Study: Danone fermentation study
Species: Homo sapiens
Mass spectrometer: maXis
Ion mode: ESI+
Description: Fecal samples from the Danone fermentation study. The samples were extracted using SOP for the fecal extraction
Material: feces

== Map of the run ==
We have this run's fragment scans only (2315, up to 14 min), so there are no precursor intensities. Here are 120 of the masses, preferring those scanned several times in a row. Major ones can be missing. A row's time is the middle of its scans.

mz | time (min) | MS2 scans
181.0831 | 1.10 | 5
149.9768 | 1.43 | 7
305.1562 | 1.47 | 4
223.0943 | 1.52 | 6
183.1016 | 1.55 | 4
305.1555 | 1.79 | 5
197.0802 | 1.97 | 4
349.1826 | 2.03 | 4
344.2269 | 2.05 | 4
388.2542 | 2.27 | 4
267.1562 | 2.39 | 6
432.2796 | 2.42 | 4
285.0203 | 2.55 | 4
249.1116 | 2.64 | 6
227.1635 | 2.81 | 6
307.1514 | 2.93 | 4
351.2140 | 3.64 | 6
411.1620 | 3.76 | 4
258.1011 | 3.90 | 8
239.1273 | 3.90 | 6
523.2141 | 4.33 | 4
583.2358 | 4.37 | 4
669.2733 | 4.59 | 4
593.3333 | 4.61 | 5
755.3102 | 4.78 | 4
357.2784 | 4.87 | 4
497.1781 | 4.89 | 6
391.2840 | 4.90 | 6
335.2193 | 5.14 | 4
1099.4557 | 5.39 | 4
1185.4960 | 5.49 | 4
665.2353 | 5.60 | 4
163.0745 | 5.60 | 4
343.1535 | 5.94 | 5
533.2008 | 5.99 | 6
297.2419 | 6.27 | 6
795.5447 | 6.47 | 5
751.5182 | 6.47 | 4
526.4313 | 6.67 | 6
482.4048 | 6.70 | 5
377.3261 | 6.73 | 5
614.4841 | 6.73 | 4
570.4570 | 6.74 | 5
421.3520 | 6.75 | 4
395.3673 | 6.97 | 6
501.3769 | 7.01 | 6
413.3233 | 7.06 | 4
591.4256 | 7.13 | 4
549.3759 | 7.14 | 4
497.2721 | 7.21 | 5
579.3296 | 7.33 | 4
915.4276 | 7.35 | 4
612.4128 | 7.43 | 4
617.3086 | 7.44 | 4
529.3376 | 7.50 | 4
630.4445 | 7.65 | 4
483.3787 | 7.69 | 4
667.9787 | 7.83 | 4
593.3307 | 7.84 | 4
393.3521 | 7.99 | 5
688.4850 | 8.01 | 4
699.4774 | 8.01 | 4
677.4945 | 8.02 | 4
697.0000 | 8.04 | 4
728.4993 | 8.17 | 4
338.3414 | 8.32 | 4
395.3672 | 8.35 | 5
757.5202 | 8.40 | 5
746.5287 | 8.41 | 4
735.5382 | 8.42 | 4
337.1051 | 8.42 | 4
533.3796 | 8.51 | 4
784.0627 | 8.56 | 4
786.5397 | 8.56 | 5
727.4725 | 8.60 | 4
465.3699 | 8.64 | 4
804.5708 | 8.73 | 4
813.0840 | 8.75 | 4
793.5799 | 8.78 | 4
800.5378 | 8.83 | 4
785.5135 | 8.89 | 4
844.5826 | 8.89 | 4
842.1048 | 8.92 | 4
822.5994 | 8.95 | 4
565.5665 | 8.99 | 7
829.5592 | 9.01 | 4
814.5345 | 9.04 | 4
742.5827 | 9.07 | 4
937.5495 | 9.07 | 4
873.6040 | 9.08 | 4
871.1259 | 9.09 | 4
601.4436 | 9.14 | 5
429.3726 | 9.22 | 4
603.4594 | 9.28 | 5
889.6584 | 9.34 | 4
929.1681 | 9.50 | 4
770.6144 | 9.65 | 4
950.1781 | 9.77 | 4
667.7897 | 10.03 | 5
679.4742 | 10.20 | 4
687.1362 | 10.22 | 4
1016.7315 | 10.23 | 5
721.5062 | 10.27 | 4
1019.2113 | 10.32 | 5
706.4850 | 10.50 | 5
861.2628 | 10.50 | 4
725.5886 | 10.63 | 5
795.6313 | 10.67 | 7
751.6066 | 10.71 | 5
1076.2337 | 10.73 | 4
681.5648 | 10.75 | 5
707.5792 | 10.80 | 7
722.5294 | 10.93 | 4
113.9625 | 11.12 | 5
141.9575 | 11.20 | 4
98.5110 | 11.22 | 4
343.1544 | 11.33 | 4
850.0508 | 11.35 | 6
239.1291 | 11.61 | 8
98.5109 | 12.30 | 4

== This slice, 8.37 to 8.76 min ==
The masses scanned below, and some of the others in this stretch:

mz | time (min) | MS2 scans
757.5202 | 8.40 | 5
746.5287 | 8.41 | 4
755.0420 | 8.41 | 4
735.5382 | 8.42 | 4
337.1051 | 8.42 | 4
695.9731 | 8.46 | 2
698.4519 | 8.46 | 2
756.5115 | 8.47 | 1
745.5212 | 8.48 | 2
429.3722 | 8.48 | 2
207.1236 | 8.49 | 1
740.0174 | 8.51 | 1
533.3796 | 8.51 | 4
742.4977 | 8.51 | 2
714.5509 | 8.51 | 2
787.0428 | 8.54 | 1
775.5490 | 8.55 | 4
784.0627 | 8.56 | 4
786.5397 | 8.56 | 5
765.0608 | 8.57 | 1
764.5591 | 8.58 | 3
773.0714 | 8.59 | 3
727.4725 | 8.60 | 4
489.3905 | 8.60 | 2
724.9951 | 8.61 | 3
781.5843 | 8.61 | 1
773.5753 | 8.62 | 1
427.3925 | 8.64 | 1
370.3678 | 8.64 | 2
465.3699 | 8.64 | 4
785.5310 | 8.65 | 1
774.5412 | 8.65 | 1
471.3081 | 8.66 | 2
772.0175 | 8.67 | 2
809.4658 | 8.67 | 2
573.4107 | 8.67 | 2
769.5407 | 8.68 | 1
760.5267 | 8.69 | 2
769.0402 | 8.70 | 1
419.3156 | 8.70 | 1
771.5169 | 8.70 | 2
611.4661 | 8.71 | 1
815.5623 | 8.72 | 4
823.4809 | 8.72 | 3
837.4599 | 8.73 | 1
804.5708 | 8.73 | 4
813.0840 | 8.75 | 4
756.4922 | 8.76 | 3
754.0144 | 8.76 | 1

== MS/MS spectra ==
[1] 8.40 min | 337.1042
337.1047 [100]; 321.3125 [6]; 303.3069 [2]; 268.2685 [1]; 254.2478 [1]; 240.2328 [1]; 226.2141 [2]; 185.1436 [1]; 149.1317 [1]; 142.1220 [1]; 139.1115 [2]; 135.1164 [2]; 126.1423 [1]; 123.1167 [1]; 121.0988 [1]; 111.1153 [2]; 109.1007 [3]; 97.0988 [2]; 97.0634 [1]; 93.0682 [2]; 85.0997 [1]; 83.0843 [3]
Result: Tentative composition C18H18NaO5+.

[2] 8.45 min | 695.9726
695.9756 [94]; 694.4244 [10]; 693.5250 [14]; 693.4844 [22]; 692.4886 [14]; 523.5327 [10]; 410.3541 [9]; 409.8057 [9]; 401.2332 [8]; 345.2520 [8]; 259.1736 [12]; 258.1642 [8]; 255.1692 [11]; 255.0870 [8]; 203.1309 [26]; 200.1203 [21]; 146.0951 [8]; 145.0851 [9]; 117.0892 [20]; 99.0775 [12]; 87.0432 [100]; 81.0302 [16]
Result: Low-mass fragments fit 146.0951 C10H12N+, 87.0432 C4H7O2+. No formula scored well. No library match.

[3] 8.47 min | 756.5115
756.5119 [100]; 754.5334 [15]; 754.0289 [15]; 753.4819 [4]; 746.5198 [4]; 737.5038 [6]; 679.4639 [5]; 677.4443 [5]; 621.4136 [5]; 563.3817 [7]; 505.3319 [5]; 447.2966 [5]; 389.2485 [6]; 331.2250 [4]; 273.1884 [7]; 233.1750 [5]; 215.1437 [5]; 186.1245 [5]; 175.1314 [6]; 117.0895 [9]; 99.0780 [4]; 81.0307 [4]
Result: Tentative composition C41H75NO9P+. A better scan would help confirm this.

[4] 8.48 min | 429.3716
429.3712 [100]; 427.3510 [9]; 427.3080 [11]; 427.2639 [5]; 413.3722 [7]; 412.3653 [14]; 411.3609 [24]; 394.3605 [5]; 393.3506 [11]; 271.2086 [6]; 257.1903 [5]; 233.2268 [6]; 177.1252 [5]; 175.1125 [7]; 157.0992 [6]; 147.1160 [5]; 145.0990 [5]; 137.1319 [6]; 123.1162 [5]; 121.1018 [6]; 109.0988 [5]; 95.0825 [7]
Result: The ion is C29H49O2+.

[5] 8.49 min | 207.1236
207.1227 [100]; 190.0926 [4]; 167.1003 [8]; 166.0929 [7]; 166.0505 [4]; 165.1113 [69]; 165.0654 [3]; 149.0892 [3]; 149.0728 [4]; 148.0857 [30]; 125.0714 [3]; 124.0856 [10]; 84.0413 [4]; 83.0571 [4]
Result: The ion is C10H15N4O+. A better scan would help confirm this.

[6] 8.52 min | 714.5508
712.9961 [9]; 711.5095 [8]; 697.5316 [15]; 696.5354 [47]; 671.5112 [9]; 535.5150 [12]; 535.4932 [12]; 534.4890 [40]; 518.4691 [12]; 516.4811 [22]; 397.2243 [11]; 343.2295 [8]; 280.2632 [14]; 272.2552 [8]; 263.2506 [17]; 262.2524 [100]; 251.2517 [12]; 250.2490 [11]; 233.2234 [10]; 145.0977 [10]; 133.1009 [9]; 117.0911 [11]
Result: Probably HexCer 34:2;O3, C40H75NO9, as [M+H]+.
Fragment ions:
  m/z 696.5354 C40H74NO8+ loss of H2O
  m/z 671.5112 C38H71O9+ loss of C2H5N
  m/z 534.4890 C34H64NO3+
  m/z 518.4691 C37H60N+
  m/z 280.2632 C18H34NO+
  m/z 262.2524 C18H32N+
  m/z 133.1009 C10H13+
  m/z 117.0911 C6H13O2+

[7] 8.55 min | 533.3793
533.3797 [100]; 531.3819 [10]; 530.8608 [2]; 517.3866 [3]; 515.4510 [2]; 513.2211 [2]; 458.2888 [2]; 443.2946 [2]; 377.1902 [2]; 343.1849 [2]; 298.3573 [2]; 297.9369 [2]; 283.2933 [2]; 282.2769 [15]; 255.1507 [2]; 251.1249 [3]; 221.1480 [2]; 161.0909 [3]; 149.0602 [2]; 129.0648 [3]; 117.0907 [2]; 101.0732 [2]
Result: Low-mass fragments fit 161.0909 C6H13N2O3+, 129.0648 C5H9N2O2+. No formula scored well. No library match.

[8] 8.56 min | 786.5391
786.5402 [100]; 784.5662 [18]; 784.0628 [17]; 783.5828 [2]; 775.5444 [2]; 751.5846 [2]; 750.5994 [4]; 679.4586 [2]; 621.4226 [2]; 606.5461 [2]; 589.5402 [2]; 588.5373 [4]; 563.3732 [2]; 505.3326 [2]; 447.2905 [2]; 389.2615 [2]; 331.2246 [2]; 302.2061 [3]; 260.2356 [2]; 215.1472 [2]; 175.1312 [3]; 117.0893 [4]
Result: Tentative composition C46H77NO7P+. A better scan would help confirm this.

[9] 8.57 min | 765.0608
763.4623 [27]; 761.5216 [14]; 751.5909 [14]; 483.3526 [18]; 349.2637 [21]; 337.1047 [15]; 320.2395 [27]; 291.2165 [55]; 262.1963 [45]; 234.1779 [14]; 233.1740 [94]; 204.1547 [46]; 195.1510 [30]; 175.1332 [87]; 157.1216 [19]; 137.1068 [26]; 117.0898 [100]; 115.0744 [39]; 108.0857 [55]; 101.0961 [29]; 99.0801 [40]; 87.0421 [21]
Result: Low-mass fragments fit 137.1068 C8H13N2+, 101.0961 C6H13O+. No formula scored well. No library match.

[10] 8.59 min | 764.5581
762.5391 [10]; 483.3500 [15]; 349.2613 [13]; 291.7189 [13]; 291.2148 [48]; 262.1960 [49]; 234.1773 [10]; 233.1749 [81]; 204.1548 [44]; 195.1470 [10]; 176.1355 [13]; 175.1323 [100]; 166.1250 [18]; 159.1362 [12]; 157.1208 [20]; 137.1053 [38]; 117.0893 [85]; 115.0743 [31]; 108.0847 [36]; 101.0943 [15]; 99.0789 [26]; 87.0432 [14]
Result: Tentative composition C44H79NO7P+. A better scan would help confirm this.

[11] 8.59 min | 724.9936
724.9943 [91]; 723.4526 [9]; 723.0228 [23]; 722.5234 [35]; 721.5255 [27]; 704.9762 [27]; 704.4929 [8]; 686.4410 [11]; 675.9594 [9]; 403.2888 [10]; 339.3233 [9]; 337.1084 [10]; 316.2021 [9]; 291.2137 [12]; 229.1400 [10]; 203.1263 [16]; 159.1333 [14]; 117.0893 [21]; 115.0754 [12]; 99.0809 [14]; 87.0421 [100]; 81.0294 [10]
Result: Low-mass fragments fit 115.0754 C6H11O2+, 99.0809 C6H11O+. No formula scored well. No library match.

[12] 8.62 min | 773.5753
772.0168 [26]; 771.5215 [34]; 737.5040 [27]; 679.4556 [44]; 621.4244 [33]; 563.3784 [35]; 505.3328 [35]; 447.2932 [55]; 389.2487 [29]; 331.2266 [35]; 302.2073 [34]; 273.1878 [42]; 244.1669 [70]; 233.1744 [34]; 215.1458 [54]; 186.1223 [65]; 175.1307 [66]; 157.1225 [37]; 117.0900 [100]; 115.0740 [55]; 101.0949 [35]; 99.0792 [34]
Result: Low-mass fragments fit 157.1225 C9H17O2+. No formula scored well. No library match.

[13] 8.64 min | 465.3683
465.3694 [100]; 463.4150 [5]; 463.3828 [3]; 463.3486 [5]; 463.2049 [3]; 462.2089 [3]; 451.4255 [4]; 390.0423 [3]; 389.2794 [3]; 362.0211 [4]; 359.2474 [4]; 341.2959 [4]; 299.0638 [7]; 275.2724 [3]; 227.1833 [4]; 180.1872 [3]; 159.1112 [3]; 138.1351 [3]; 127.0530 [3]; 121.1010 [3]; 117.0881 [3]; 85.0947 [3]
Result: Tentative composition C30H50NaO2+. A better scan would help confirm this.

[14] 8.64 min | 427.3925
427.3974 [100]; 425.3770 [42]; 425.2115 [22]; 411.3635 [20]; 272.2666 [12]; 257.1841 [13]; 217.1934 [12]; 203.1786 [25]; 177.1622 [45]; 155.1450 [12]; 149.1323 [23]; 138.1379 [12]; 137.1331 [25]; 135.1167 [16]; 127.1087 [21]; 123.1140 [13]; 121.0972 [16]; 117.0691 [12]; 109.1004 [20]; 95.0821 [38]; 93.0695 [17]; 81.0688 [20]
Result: Low-mass fragments fit 149.1323 C11H17+, 135.1167 C10H15+, 117.0691 C9H9+, 109.1004 C8H13+, 93.0695 C7H9+, 81.0688 C6H9+. No formula scored well. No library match.

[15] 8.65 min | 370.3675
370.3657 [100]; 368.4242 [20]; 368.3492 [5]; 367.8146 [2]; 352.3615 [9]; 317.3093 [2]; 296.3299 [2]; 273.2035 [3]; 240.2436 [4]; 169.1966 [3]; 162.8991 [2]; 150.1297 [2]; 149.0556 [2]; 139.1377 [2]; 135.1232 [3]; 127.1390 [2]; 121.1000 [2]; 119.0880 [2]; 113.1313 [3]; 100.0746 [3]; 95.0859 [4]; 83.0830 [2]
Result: Tentative composition C23H48NO2+.

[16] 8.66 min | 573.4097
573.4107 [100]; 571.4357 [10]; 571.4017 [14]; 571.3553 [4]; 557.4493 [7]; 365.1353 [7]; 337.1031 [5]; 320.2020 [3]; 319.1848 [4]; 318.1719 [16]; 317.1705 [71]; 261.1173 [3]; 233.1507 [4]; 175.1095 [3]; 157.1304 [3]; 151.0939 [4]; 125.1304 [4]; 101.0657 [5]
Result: Tentative composition C33H58NaO6+. A better scan would help confirm this.
Fragment ions:
  m/z 573.4107 precursor
  m/z 317.1705 C17H26NaO4+
  m/z 233.1507 C13H22NaO2+
  m/z 175.1095 C10H16NaO+

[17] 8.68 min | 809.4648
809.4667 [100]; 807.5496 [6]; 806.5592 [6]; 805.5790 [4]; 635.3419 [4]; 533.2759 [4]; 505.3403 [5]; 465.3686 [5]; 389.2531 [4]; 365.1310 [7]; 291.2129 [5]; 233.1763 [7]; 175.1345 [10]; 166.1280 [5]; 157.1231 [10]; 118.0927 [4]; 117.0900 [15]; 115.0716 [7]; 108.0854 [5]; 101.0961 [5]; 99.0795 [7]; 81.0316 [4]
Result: Tentative composition C43H69O14+. A better scan would help confirm this.

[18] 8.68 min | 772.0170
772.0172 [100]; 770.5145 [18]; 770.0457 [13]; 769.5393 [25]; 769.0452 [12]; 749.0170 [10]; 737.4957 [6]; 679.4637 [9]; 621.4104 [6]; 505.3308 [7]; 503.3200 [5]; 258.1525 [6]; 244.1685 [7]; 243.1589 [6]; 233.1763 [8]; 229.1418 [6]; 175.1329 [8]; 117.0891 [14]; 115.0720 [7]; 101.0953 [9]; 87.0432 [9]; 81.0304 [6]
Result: Low-mass fragments fit 87.0432 C4H7O2+. No formula scored well. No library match.

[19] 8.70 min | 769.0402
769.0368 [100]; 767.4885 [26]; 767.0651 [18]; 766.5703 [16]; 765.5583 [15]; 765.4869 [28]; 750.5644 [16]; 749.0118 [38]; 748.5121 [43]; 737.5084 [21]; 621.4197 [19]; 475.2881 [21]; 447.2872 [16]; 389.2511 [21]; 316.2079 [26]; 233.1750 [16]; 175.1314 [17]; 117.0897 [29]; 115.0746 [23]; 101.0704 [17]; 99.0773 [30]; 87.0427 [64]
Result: Low-mass fragments fit 101.0704 C4H9N2O+. No formula scored well. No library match.

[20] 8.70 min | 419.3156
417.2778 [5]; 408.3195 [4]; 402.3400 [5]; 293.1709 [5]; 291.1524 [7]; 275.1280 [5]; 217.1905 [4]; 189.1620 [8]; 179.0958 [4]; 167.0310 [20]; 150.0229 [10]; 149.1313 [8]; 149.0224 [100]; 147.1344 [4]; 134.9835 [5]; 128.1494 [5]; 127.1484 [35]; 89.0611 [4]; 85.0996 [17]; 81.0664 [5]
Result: Ion C26H43O4+, likely [M+H]+ of C26H42O4; structure open. Class: Benzene and substituted derivatives. A better scan would help confirm this.
Structure candidates for C26H42O4 [M+H]+, most likely first:
  0.23 Diisononyl phthalate, CC(C)CCCCCCOC(=O)c1ccccc1C(=O)OCCCCCCC(C)C
  0.04 bis(4,5-dimethylheptyl) benzene-1,2-dicarboxylate, CCC(C)C(C)CCCOC(=O)c1ccccc1C(=O)OCCCC(C)C(C)CC
  0.03 CCCC(C)(C)CCCOC(=O)c1ccccc1C(=O)OCCCC(C)CC(C)C
  0.03 Bis(3,5,5-trimethylhexyl) phthalate, CC(CCOC(=O)c1ccccc1C(=O)OCCC(C)CC(C)(C)C)CC(C)(C)C
  0.67 other
Fragment ions:
  m/z 189.1620 C14H21+
  m/z 149.1313 C11H17+
  m/z 149.0224 C8H5O3+
  m/z 127.1484 C9H19+

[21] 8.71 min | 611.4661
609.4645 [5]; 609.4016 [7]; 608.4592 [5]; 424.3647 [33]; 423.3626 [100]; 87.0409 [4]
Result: Ion C39H63O5+, likely [M+H]+ of C39H62O5; structure open. Class: Prenol lipids.
Fragment ions:
  m/z 423.3626 C30H47O+

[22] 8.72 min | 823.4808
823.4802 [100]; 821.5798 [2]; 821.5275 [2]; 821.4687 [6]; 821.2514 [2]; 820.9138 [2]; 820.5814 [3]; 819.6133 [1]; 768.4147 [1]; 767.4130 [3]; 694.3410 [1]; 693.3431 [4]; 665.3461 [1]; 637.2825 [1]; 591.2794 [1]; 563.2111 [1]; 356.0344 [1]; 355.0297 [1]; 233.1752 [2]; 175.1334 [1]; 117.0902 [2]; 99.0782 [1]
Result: Tentative composition C42H72NaO14+. A better scan would help confirm this.

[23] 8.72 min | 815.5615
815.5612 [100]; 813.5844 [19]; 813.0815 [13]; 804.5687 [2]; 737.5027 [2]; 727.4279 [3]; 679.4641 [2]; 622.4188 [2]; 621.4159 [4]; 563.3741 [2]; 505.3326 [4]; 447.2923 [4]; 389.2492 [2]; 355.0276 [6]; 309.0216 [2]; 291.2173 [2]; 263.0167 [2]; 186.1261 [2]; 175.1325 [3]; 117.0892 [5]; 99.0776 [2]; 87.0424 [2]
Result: Tentative composition C42H82NNaO10P+. What was isolated is the M+1 isotope of that ion.

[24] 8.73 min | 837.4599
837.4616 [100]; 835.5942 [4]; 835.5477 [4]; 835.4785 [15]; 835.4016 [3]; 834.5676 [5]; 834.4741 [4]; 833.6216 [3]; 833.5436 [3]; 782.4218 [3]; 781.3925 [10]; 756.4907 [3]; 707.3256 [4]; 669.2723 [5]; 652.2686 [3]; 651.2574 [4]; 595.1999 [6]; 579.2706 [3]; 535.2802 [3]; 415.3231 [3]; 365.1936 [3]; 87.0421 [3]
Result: Tentative composition C42H70NaO15+.

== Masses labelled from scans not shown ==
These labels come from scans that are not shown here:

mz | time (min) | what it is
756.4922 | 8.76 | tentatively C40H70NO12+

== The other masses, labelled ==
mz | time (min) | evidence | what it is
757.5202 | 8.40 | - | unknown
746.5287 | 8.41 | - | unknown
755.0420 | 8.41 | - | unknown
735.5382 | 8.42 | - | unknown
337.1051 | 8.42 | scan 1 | tentatively C18H18NaO5+
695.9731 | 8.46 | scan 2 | unknown
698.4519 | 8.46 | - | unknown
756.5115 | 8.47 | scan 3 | tentatively C41H75NO9P+
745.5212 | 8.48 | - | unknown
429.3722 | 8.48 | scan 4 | probably C29H49O2+
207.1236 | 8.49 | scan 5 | probably C10H15N4O+
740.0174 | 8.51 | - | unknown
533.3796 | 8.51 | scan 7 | unknown
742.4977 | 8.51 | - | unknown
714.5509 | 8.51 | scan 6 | likely HexCer 34:2;O3, C40H75NO9 [M+H]+
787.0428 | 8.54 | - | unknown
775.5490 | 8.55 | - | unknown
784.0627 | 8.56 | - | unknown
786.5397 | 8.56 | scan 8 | tentatively C46H77NO7P+
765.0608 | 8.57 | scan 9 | unknown
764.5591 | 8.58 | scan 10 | tentatively C44H79NO7P+
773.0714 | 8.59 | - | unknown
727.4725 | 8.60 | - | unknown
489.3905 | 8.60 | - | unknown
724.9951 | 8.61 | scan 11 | unknown
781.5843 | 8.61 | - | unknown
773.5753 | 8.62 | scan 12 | unknown
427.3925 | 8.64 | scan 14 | unknown
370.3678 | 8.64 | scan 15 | tentatively C23H48NO2+
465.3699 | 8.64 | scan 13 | tentatively C30H50NaO2+
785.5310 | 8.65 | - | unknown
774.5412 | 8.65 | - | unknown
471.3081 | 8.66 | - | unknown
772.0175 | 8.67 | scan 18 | unknown
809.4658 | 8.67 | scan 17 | tentatively C43H69O14+
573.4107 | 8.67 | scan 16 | tentatively C33H58NaO6+
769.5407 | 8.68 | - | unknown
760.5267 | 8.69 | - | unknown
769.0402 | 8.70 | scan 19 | unknown
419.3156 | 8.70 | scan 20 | probably C26H42O4 [M+H]+
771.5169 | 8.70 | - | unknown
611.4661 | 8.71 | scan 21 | probably C39H62O5 [M+H]+
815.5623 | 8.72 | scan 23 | perhaps an isotope peak of C42H82NNaO10P+
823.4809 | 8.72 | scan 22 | tentatively C42H72NaO14+
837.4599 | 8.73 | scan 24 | tentatively C42H70NaO15+
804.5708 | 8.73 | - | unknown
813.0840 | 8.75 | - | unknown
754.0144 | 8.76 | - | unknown